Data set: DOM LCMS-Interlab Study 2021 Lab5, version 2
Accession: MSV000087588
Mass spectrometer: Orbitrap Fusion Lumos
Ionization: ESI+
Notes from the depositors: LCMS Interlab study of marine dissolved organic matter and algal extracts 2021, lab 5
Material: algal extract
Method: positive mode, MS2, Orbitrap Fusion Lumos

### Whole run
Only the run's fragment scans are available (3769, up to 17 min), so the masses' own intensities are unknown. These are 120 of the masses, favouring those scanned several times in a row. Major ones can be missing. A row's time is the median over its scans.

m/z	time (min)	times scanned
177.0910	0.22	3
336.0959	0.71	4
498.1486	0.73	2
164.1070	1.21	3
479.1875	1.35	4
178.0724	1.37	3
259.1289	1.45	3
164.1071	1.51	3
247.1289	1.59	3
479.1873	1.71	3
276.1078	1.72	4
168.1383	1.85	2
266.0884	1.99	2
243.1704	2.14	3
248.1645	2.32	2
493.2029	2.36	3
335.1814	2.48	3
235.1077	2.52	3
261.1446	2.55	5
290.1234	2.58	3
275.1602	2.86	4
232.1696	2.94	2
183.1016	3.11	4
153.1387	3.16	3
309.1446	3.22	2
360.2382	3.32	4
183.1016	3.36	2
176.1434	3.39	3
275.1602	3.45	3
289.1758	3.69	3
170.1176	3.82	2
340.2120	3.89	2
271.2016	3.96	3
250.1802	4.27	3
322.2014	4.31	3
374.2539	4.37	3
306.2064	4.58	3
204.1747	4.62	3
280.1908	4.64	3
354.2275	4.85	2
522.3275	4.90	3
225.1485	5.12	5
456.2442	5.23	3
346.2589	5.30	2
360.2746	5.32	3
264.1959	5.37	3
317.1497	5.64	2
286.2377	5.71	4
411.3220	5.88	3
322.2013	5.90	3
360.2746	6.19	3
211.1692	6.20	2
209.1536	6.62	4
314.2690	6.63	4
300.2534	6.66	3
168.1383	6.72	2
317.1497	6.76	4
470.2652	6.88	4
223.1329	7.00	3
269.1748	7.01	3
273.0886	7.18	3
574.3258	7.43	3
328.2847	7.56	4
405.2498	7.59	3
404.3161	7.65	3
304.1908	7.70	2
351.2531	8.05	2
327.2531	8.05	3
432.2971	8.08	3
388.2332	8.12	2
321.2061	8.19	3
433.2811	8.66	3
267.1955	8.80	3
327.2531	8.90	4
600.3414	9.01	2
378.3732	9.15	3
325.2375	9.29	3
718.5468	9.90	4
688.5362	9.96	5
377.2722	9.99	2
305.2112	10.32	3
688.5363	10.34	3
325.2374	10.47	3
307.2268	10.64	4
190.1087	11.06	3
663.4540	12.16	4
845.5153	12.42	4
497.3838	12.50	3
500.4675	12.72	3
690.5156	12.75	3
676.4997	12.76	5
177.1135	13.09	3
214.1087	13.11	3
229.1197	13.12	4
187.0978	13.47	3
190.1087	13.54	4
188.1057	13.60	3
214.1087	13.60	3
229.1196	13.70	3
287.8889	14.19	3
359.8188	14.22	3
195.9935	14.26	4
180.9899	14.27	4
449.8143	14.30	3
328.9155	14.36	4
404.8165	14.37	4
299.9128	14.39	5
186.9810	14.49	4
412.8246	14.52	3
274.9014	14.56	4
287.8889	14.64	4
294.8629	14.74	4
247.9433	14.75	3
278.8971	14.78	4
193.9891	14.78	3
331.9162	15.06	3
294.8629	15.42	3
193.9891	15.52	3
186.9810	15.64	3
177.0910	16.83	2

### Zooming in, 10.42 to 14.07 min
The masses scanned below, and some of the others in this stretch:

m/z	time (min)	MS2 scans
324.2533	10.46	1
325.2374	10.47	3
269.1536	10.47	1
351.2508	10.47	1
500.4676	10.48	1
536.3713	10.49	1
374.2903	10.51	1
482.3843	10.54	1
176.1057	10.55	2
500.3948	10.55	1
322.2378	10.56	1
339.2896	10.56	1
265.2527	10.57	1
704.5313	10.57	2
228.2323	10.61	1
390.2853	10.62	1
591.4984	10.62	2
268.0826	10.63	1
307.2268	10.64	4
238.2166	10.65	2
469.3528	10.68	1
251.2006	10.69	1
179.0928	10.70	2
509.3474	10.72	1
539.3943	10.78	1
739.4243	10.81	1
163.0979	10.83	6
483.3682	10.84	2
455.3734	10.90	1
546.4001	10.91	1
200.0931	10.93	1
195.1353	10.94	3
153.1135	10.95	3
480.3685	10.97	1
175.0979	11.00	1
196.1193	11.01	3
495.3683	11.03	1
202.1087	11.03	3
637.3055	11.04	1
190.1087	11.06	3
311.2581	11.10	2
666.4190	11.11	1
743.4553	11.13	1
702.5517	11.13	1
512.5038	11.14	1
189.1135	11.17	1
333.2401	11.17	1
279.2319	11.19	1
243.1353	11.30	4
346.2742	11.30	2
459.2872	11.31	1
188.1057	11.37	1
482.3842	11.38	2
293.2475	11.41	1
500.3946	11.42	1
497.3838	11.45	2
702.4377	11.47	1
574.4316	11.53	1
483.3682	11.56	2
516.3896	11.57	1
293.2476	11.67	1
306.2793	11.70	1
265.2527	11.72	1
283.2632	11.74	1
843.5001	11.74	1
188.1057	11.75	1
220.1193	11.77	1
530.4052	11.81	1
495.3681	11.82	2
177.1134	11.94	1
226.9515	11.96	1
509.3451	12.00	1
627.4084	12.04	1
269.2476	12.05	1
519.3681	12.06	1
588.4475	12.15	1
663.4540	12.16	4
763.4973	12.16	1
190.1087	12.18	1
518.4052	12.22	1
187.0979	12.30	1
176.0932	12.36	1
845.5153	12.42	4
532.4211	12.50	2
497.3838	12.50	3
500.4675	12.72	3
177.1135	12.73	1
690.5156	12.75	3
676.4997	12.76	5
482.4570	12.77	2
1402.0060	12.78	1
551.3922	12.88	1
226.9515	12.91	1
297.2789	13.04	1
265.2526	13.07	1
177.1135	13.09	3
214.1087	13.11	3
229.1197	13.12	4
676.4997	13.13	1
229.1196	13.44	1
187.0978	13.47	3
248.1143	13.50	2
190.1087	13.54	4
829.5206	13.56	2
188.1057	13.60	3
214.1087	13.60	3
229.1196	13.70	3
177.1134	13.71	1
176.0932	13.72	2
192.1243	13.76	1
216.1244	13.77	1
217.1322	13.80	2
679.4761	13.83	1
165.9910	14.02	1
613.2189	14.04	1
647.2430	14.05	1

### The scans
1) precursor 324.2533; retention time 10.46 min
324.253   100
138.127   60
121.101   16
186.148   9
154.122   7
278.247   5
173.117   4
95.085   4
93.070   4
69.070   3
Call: Composition C19H34NO3+; not identified further.
Fragment ions:
69.070 = C5H9+
93.070 = C7H9+
95.085 = C7H11+
121.101 = C9H13+
138.127 = C9H16N+
154.122 = C9H16NO+
173.117 = C9H17O3+
186.148 = C10H20NO2+
278.247 = C18H32NO+
324.253 = C19H34NO3+ precursor

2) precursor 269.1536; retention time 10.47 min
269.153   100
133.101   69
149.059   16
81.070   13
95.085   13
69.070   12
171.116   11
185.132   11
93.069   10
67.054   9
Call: Composition C18H21O2+; not identified further.
Fragment ions:
67.054 = C5H7+
69.070 = C5H9+
81.070 = C6H9+
93.069 = C7H9+
95.085 = C7H11+
133.101 = C10H13+
149.059 = C9H9O2+
171.116 = C13H15+
185.132 = C14H17+
269.153 = C18H21O2+ precursor

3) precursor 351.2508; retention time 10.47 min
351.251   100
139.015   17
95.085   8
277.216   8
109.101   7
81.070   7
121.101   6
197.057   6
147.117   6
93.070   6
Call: Ion C19H36NaO4+, likely [M+Na]+ of C19H36O4; structure open.
Fragment ions:
81.070 = C6H9+
93.070 = C7H9+
95.085 = C7H11+
109.101 = C8H13+
121.101 = C9H13+
147.117 = C11H15+
277.216 = C18H29O2+
351.251 = C19H36NaO4+ precursor

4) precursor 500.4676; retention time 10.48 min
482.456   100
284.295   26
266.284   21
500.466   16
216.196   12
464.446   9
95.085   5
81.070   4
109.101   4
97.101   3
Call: Ion C30H62NO4+, likely [M+H]+ of C30H61NO4; structure open. Likely class: Sphingolipids.
Fragment ions:
81.070 = C6H9+
95.085 = C7H11+
216.196 = C12H26NO2+
266.284 = C18H36N+
284.295 = C18H38NO+
464.446 = C30H58NO2+
482.456 = C30H60NO3+
500.466 = C30H62NO4+ precursor

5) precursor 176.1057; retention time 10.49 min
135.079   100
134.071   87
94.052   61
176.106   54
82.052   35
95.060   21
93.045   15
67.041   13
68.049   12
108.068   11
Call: By mass alone: 134.071 C7H8N3+, 68.049 C4H6N+.

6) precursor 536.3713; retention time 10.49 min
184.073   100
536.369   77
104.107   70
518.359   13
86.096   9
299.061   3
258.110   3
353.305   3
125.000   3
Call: Fragments are those of a lysophosphatidylcholine. Mass fits LPC 19:1, C27H54NO7P, as [M+H]+.
Fragment ions:
86.096 = C5H12N+
104.107 = C5H14NO+
184.073 = C5H15NO4P+
518.359 = C27H53NO6P+
536.369 = C27H55NO7P+ precursor

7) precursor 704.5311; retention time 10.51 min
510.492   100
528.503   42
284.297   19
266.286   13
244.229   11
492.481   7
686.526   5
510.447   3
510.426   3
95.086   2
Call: Best ion formula, uncertain: C38H74NO10+. This spectrum alone may not be enough to confirm it.

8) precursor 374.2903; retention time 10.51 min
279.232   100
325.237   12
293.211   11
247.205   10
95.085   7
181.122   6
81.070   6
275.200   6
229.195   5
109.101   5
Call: Composition C20H40NO5+; not identified further.
Fragment ions:
81.070 = C6H9+
95.085 = C7H11+
109.101 = C8H13+
181.122 = C11H17O2+
229.195 = C17H25+
247.205 = C17H27O+
275.200 = C18H27O2+
279.232 = C18H31O2+
293.211 = C18H29O3+
325.237 = C19H33O4+

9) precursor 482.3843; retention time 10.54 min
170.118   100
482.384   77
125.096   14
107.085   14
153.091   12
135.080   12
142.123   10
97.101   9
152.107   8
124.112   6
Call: Composition C28H52NO5+; not identified further. Another ion of the same compound would help confirm this.
Fragment ions:
97.101 = C7H13+
107.085 = C8H11+
124.112 = C8H14N+
125.096 = C8H13O+
135.080 = C9H11O+
142.123 = C8H16NO+
152.107 = C9H14NO+
153.091 = C9H13O2+
170.118 = C9H16NO2+
482.384 = C28H52NO5+ precursor

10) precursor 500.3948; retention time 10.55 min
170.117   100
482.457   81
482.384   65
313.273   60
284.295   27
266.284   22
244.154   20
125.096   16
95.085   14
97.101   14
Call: Ion C28H54NO6+, likely [M+H]+ of C28H53NO6; structure open. Likely class: Glycerolipids.
Fragment ions:
95.085 = C7H11+
97.101 = C7H13+
125.096 = C8H13O+
170.117 = C9H16NO2+
244.154 = C12H22NO4+
266.284 = C18H36N+
284.295 = C18H38NO+
313.273 = C19H37O3+
482.384 = C28H52NO5+

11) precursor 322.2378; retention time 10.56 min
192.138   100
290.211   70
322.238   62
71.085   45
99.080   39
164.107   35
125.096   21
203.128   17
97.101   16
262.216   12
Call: Ion C19H32NO3+, likely [M+H]+ of C19H31NO3; structure open. Likely class: Organooxygen compounds.
Fragment ions:
71.085 = C5H11+
97.101 = C7H13+
99.080 = C6H11O+
125.096 = C8H13O+
164.107 = C10H14NO+
192.138 = C12H18NO+
262.216 = C17H28NO+
290.211 = C18H28NO2+
322.238 = C19H32NO3+ precursor

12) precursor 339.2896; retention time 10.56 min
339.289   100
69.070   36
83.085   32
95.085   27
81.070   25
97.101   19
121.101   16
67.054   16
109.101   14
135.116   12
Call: Composition C21H39O3+; not identified further. Likely class: Glycerolipids.
Fragment ions:
67.054 = C5H7+
69.070 = C5H9+
81.070 = C6H9+
83.085 = C6H11+
95.085 = C7H11+
97.101 = C7H13+
109.101 = C8H13+
121.101 = C9H13+
135.116 = C10H15+
339.289 = C21H39O3+ precursor

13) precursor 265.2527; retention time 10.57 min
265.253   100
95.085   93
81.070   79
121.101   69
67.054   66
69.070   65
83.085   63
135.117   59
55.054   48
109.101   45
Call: Composition C18H33O+; not identified further. Likely class: Fatty Acyls.
Fragment ions:
55.054 = C4H7+
67.054 = C5H7+
69.070 = C5H9+
81.070 = C6H9+
83.085 = C6H11+
95.085 = C7H11+
109.101 = C8H13+
121.101 = C9H13+
135.117 = C10H15+
265.253 = C18H33O+ precursor

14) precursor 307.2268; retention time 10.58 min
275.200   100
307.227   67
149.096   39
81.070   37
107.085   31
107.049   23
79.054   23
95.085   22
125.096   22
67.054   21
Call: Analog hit: FA 18:2;O3 | [M+H-2H2O]+ | delta +14.0157 | +CH2. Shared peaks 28, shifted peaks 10. That gives C19H31O3+. Most simply one more CH2 (methylated form or homolog), position undetermined. Treat the relationship as a lead only.
Fragment ions:
67.054 = C5H7+
79.054 = C6H7+
81.070 = C6H9+
95.085 = C7H11+
107.049 = C7H7O+
107.085 = C8H11+
125.096 = C8H13O+
149.096 = C10H13O+
275.200 = C18H27O2+
307.227 = C19H31O3+ precursor

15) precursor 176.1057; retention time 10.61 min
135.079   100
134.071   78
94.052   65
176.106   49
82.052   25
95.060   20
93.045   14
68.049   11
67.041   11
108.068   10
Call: By mass alone: 134.071 C7H8N3+, 68.049 C4H6N+.

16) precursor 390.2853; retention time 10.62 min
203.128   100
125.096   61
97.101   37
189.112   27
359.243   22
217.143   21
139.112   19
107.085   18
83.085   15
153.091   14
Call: Composition C20H40NO6+; not identified further.
Fragment ions:
83.085 = C6H11+
97.101 = C7H13+
107.085 = C8H11+
125.096 = C8H13O+
139.112 = C9H15O+
153.091 = C9H13O2+
189.112 = C9H17O4+
203.128 = C10H19O4+
217.143 = C11H21O4+
359.243 = C19H35O6+

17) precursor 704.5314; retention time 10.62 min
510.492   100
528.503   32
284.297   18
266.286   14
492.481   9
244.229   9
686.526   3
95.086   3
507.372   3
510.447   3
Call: Best ion formula, uncertain: C38H74NO10+. This spectrum alone may not be enough to confirm it.

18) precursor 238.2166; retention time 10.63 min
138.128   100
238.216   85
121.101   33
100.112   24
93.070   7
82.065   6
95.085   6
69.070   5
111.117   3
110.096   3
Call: Ion C15H28NO+, likely [M+H]+ of C15H27NO; structure open.
Fragment ions:
69.070 = C5H9+
82.065 = C5H8N+
93.070 = C7H9+
95.085 = C7H11+
100.112 = C6H14N+
121.101 = C9H13+
138.128 = C9H16N+
238.216 = C15H28NO+ precursor

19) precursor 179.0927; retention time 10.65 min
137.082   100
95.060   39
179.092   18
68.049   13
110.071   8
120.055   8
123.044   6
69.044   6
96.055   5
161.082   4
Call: Composition C8H11N4O+; not identified further.
Fragment ions:
68.049 = C4H6N+
69.044 = C3H5N2+
95.060 = C5H7N2+
96.055 = C4H6N3+
110.071 = C5H8N3+
120.055 = C6H6N3+
137.082 = C6H9N4+
161.082 = C8H9N4+
179.092 = C8H11N4O+ precursor

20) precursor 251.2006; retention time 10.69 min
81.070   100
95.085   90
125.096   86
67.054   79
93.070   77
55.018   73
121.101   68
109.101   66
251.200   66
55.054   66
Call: Composition C16H27O2+; not identified further.
Fragment ions:
55.018 = C3H3O+
55.054 = C4H7+
67.054 = C5H7+
81.070 = C6H9+
93.070 = C7H9+
95.085 = C7H11+
109.101 = C8H13+
121.101 = C9H13+
125.096 = C8H13O+
251.200 = C16H27O2+ precursor

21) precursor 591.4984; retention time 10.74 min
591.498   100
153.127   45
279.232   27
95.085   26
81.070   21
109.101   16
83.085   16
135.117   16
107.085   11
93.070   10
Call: Best ion formula, uncertain: C37H67O5+.
Fragment ions:
81.070 = C6H9+
83.085 = C6H11+
93.070 = C7H9+
95.085 = C7H11+
107.085 = C8H11+
109.101 = C8H13+
135.117 = C10H15+
153.127 = C10H17O+
279.232 = C18H31O2+
591.498 = C37H67O5+ precursor

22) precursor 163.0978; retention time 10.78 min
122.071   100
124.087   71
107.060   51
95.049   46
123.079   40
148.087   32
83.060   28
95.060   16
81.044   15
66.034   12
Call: Composition C8H11N4+; not identified further.
Fragment ions:
66.034 = C4H4N+
81.044 = C4H5N2+
83.060 = C4H7N2+
95.060 = C5H7N2+
107.060 = C6H7N2+
122.071 = C6H8N3+
123.079 = C6H9N3+•
124.087 = C6H10N3+

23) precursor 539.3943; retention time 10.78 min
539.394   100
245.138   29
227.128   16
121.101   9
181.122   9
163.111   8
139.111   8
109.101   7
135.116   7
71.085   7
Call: Best ion formula, uncertain: C31H55O7+.
Fragment ions:
71.085 = C5H11+
109.101 = C8H13+
121.101 = C9H13+
135.116 = C10H15+
139.111 = C9H15O+
163.111 = C11H15O+
181.122 = C11H17O2+
227.128 = C12H19O4+
245.138 = C12H21O5+
539.394 = C31H55O7+ precursor

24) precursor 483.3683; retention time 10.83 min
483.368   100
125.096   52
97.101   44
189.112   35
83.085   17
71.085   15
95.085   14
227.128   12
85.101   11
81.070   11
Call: The ion is best explained as C28H51O6+.
Fragment ions:
71.085 = C5H11+
81.070 = C6H9+
83.085 = C6H11+
85.101 = C6H13+
95.085 = C7H11+
97.101 = C7H13+
125.096 = C8H13O+
189.112 = C9H17O4+
227.128 = C12H19O4+
483.368 = C28H51O6+ precursor

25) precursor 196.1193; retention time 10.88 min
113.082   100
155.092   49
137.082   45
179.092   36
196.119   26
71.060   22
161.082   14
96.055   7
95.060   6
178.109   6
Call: Composition C8H14N5O+; not identified further.
Fragment ions:
71.060 = C3H7N2+
95.060 = C5H7N2+
96.055 = C4H6N3+
113.082 = C4H9N4+
137.082 = C6H9N4+
155.092 = C6H11N4O+
161.082 = C8H9N4+
178.109 = C8H12N5+
179.092 = C8H11N4O+
196.119 = C8H14N5O+ precursor

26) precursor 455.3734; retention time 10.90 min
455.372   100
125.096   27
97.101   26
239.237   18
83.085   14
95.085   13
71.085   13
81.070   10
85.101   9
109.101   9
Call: Formula C27H50O5 ([M+H]+), rings plus double bonds: 3. No structure assigned.
Fragment ions:
71.085 = C5H11+
81.070 = C6H9+
83.085 = C6H11+
85.101 = C6H13+
95.085 = C7H11+
97.101 = C7H13+
109.101 = C8H13+
125.096 = C8H13O+
239.237 = C16H31O+
455.372 = C27H51O5+ precursor

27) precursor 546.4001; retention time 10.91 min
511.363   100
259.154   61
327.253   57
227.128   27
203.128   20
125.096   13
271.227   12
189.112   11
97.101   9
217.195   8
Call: Ion C29H56NO8+, likely [M+NH4]+ of C29H52O8; structure open.
Fragment ions:
97.101 = C7H13+
125.096 = C8H13O+
189.112 = C9H17O4+
203.128 = C10H19O4+
217.195 = C16H25+
227.128 = C12H19O4+
259.154 = C13H23O5+
271.227 = C16H31O3+
327.253 = C19H35O4+
511.363 = C29H51O7+

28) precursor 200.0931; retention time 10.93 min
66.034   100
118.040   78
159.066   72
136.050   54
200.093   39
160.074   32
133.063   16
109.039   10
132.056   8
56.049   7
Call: Composition C10H10N5+; not identified further.
Fragment ions:
56.049 = C3H6N+
66.034 = C4H4N+
118.040 = C6H4N3+
132.056 = C7H6N3+
133.063 = C7H7N3+•
159.066 = C8H7N4+
160.074 = C8H8N4+•
200.093 = C10H10N5+ precursor

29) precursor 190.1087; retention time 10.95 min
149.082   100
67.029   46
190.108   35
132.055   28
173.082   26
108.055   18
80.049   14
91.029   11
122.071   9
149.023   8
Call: Composition C9H12N5+; not identified further.
Fragment ions:
67.029 = C3H3N2+
80.049 = C5H6N+
91.029 = C5H3N2+
108.055 = C5H6N3+
122.071 = C6H8N3+
132.055 = C7H6N3+
149.082 = C7H9N4+
173.082 = C9H9N4+
190.108 = C9H12N5+ precursor

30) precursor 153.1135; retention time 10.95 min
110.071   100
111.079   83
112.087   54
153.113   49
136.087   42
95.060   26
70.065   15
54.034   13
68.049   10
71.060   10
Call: Composition C7H13N4+; not identified further.
Fragment ions:
54.034 = C3H4N+
68.049 = C4H6N+
70.065 = C4H8N+
71.060 = C3H7N2+
95.060 = C5H7N2+
110.071 = C5H8N3+
112.087 = C5H10N3+
136.087 = C7H10N3+
153.113 = C7H13N4+ precursor

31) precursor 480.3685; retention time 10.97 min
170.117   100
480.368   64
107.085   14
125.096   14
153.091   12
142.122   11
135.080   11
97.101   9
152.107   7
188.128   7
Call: Composition C28H50NO5+; not identified further.
Fragment ions:
97.101 = C7H13+
107.085 = C8H11+
125.096 = C8H13O+
135.080 = C9H11O+
142.122 = C8H16NO+
152.107 = C9H14NO+
153.091 = C9H13O2+
170.117 = C9H16NO2+
188.128 = C9H18NO3+
480.368 = C28H50NO5+ precursor

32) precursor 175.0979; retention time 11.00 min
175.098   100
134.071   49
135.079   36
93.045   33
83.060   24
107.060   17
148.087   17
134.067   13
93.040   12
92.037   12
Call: Composition C9H11N4+; not identified further.
Fragment ions:
83.060 = C4H7N2+
92.037 = C5H4N2+•
93.045 = C5H5N2+
107.060 = C6H7N2+
134.071 = C7H8N3+
135.079 = C7H9N3+•
148.087 = C8H10N3+
175.098 = C9H11N4+ precursor

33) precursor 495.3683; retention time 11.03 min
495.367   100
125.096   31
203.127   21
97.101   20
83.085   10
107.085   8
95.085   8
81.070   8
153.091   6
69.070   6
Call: Best ion formula, uncertain: C29H51O6+.
Fragment ions:
69.070 = C5H9+
81.070 = C6H9+
83.085 = C6H11+
95.085 = C7H11+
97.101 = C7H13+
107.085 = C8H11+
125.096 = C8H13O+
153.091 = C9H13O2+
203.127 = C10H19O4+
495.367 = C29H51O6+ precursor

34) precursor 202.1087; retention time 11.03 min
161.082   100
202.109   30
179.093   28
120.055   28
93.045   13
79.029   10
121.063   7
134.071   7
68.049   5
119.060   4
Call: Composition C10H12N5+; not identified further.
Fragment ions:
68.049 = C4H6N+
79.029 = C4H3N2+
93.045 = C5H5N2+
120.055 = C6H6N3+
134.071 = C7H8N3+
161.082 = C8H9N4+
202.109 = C10H12N5+ precursor

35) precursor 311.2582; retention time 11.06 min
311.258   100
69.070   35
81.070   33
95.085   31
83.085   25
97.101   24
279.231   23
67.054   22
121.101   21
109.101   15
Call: Composition C19H35O3+; not identified further. Likely class: Glycerolipids.
Fragment ions:
67.054 = C5H7+
69.070 = C5H9+
81.070 = C6H9+
83.085 = C6H11+
95.085 = C7H11+
97.101 = C7H13+
109.101 = C8H13+
121.101 = C9H13+
279.231 = C18H31O2+
311.258 = C19H35O3+ precursor

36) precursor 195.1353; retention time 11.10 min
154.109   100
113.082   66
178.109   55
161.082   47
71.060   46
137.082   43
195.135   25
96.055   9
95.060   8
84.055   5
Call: Composition C8H15N6+; not identified further.
Fragment ions:
71.060 = C3H7N2+
84.055 = C3H6N3+
95.060 = C5H7N2+
96.055 = C4H6N3+
113.082 = C4H9N4+
137.082 = C6H9N4+
154.109 = C6H12N5+
178.109 = C8H12N5+
195.135 = C8H15N6+ precursor

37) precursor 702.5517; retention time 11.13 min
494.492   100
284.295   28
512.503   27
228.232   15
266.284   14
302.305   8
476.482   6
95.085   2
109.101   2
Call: Ion C39H76NO9+, likely [M+H]+ of C39H75NO9; structure open. Likely class: Sphingolipids.
Fragment ions:
228.232 = C14H30NO+
266.284 = C18H36N+
284.295 = C18H38NO+
302.305 = C18H40NO2+
476.482 = C32H62NO+
494.492 = C32H64NO2+
512.503 = C32H66NO3+

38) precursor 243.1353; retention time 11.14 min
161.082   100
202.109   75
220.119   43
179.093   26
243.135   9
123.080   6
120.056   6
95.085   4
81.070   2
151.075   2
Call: Composition C12H15N6+; not identified further. Another ion of the same compound would help confirm this.
Fragment ions:
120.056 = C6H6N3+
161.082 = C8H9N4+
202.109 = C10H12N5+
243.135 = C12H15N6+ precursor

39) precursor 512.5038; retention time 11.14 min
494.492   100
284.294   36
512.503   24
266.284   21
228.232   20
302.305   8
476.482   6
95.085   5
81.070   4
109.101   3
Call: [M+H]+ of Cer 32:0;O2, C32H65NO3; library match, given at the level the spectrum supports. (ceramide).
Fragment ions:
95.085 = C7H11+
109.101 = C8H13+
228.232 = C14H30NO+
266.284 = C18H36N+
284.294 = C18H38NO+
302.305 = C18H40NO2+
476.482 = C32H62NO+
494.492 = C32H64NO2+
512.503 = C32H66NO3+ precursor

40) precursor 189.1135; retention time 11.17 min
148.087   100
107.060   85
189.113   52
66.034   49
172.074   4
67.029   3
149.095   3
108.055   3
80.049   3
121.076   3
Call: Composition C10H13N4+; not identified further.
Fragment ions:
66.034 = C4H4N+
107.060 = C6H7N2+
148.087 = C8H10N3+
189.113 = C10H13N4+ precursor

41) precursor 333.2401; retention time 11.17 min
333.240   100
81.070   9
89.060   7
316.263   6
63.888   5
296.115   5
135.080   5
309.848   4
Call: Composition C19H34NaO3+; not identified further. Another ion of the same compound would help confirm this.
Fragment ions:
81.070 = C6H9+
135.080 = C9H11O+
333.240 = C19H34NaO3+ precursor

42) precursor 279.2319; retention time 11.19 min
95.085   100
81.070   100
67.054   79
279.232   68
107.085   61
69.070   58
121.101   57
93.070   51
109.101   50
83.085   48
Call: Composition C18H31O2+; not identified further. Likely class: Fatty Acyls.
Fragment ions:
67.054 = C5H7+
69.070 = C5H9+
81.070 = C6H9+
83.085 = C6H11+
93.070 = C7H9+
95.085 = C7H11+
107.085 = C8H11+
109.101 = C8H13+
121.101 = C9H13+
279.232 = C18H31O2+ precursor

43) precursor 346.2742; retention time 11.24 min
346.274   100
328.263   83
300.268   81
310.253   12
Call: Composition C22H36NO2+; not identified further.
Fragment ions:
300.268 = C21H34N+
310.253 = C22H32N+
328.263 = C22H34NO+
346.274 = C22H36NO2+ precursor

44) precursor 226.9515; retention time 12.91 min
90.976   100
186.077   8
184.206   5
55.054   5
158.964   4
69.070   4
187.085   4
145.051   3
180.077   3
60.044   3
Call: Reads as salt cluster ion.

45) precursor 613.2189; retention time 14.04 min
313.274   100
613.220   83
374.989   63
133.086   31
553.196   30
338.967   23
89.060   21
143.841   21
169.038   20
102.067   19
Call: Mass differences fit C2H4O2 to 553.196. By mass alone: 133.086 C6H13O3+, 89.060 C4H9O2+.

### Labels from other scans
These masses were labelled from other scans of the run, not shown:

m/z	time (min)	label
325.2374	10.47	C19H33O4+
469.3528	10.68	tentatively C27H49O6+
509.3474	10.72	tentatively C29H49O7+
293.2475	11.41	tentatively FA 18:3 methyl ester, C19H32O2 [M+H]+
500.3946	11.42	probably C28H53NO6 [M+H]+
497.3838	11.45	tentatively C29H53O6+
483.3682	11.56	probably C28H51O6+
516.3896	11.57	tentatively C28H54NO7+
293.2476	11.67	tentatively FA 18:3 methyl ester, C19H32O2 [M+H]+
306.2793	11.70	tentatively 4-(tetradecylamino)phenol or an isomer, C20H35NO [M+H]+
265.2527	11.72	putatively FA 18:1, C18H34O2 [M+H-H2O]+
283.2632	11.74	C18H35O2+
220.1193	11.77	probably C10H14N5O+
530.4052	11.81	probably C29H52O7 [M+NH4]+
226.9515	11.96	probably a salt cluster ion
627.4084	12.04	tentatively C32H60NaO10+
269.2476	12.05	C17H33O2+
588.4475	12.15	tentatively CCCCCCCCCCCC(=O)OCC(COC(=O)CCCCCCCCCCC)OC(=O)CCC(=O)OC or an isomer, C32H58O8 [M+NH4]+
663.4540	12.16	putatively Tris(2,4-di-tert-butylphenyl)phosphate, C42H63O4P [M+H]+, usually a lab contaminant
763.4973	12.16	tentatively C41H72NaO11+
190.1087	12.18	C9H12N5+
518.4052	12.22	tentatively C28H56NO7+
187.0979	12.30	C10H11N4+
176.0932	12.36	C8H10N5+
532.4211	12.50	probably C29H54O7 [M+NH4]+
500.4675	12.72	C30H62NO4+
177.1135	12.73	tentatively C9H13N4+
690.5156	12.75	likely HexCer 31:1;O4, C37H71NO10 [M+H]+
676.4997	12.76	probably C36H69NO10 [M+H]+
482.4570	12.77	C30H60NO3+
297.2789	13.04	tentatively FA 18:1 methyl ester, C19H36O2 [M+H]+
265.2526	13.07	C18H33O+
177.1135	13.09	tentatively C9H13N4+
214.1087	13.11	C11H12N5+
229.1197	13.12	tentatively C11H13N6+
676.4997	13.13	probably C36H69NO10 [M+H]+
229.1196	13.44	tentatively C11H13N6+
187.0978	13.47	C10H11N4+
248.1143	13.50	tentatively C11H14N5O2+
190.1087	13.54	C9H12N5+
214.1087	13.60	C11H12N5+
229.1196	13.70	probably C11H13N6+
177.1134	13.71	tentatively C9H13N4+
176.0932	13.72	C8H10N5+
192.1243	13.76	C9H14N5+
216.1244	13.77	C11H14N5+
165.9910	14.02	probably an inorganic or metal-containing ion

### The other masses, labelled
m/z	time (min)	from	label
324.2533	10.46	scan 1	C19H34NO3+
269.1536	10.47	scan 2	C18H21O2+
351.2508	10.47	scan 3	probably C19H36O4 [M+Na]+
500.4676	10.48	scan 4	probably C30H61NO4 [M+H]+
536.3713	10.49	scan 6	LPC 19:1, C27H54NO7P [M+H]+
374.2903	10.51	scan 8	C20H40NO5+
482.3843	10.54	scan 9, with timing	probably [M+H-H2O]+ of the molecule that gives 500.3948 (C28H53NO6)
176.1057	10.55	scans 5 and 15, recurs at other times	not assigned (perhaps background, or a peak's tail)
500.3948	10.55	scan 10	probably C28H53NO6 [M+H]+
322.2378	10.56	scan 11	probably C19H31NO3 [M+H]+
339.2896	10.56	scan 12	C21H39O3+
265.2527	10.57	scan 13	C18H33O+
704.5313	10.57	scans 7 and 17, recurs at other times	tentatively C38H74NO10+ (perhaps background, or a peak's tail)
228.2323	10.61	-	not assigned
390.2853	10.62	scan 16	C20H40NO6+
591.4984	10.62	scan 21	tentatively C37H67O5+
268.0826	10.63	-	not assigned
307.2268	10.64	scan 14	C19H31O3+
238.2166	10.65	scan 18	probably C15H27NO [M+H]+
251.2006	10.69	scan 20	C16H27O2+
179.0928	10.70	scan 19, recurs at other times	C8H11N4O+ (perhaps background, or a peak's tail)
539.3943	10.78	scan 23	tentatively C31H55O7+
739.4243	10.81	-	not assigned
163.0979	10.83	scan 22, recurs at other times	C8H11N4+ (perhaps background, or a peak's tail)
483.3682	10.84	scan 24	C28H51O6+
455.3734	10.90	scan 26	probably C27H50O5 [M+H]+
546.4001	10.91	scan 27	probably C29H52O8 [M+NH4]+
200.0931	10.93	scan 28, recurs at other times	C10H10N5+ (perhaps background, or a peak's tail)
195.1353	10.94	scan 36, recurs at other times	C8H15N6+ (perhaps background, or a peak's tail)
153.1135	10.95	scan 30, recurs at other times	C7H13N4+ (perhaps background, or a peak's tail)
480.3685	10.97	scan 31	C28H50NO5+
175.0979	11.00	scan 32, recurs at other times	C9H11N4+ (perhaps background, or a peak's tail)
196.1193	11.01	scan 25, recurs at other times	C8H14N5O+ (perhaps background, or a peak's tail)
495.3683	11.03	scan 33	tentatively C29H51O6+
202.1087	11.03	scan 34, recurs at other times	C10H12N5+ (perhaps background, or a peak's tail)
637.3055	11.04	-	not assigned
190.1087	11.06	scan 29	C9H12N5+
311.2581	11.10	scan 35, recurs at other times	C19H35O3+ (perhaps background, or a peak's tail)
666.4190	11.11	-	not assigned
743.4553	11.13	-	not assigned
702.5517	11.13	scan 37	probably C39H75NO9 [M+H]+
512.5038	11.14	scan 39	putatively Cer 32:0;O2, C32H65NO3 [M+H]+
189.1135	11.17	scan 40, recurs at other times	C10H13N4+ (perhaps background, or a peak's tail)
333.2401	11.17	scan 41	probably C19H34NaO3+
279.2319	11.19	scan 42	C18H31O2+
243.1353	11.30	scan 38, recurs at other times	probably C12H15N6+ (perhaps background, or a peak's tail)
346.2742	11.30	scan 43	C22H36NO2+
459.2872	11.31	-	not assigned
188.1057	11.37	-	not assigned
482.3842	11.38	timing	probably [M+H-H2O]+ of the molecule that gives 500.3946 (C28H53NO6)
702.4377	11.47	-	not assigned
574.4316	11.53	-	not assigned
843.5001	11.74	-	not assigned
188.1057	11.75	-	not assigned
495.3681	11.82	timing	probably [M+H-H2O]+ of the molecule that gives 530.4052 (C29H52O7)
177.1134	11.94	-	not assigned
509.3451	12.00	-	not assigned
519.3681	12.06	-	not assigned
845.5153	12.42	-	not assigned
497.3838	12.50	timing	probably [M+H-H2O]+ of the molecule that gives 532.4211 (C29H54O7)
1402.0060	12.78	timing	probably [2M+Na]+ of the molecule that gives 690.5156 (likely HexCer 31:1;O4)
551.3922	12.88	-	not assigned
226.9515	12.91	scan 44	probably a salt cluster ion
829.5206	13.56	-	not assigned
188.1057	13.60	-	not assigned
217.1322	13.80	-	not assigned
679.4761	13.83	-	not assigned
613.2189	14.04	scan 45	not assigned
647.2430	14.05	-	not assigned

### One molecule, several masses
- At 10.55 min, 2 masses probably come from one molecule, C28H53NO6: 500.3948 [M+H]+ and 482.3843 [M+H-H2O]+.
- At 11.42 min, 2 masses probably come from one molecule, C28H53NO6: 500.3946 [M+H]+ and 482.3842 [M+H-H2O]+.
- At 11.81 min, 2 masses probably come from one molecule, C29H52O7: 530.4052 [M+NH4]+ and 495.3681 [M+H-H2O]+.
- At 12.50 min, 2 masses probably come from one molecule, C29H54O7: 532.4211 [M+NH4]+ and 497.3838 [M+H-H2O]+.
- At 12.75 min, 2 masses probably come from one molecule, likely HexCer 31:1;O4 (C37H71NO10): 690.5156 [M+H]+ and 1402.0060 [2M+Na]+.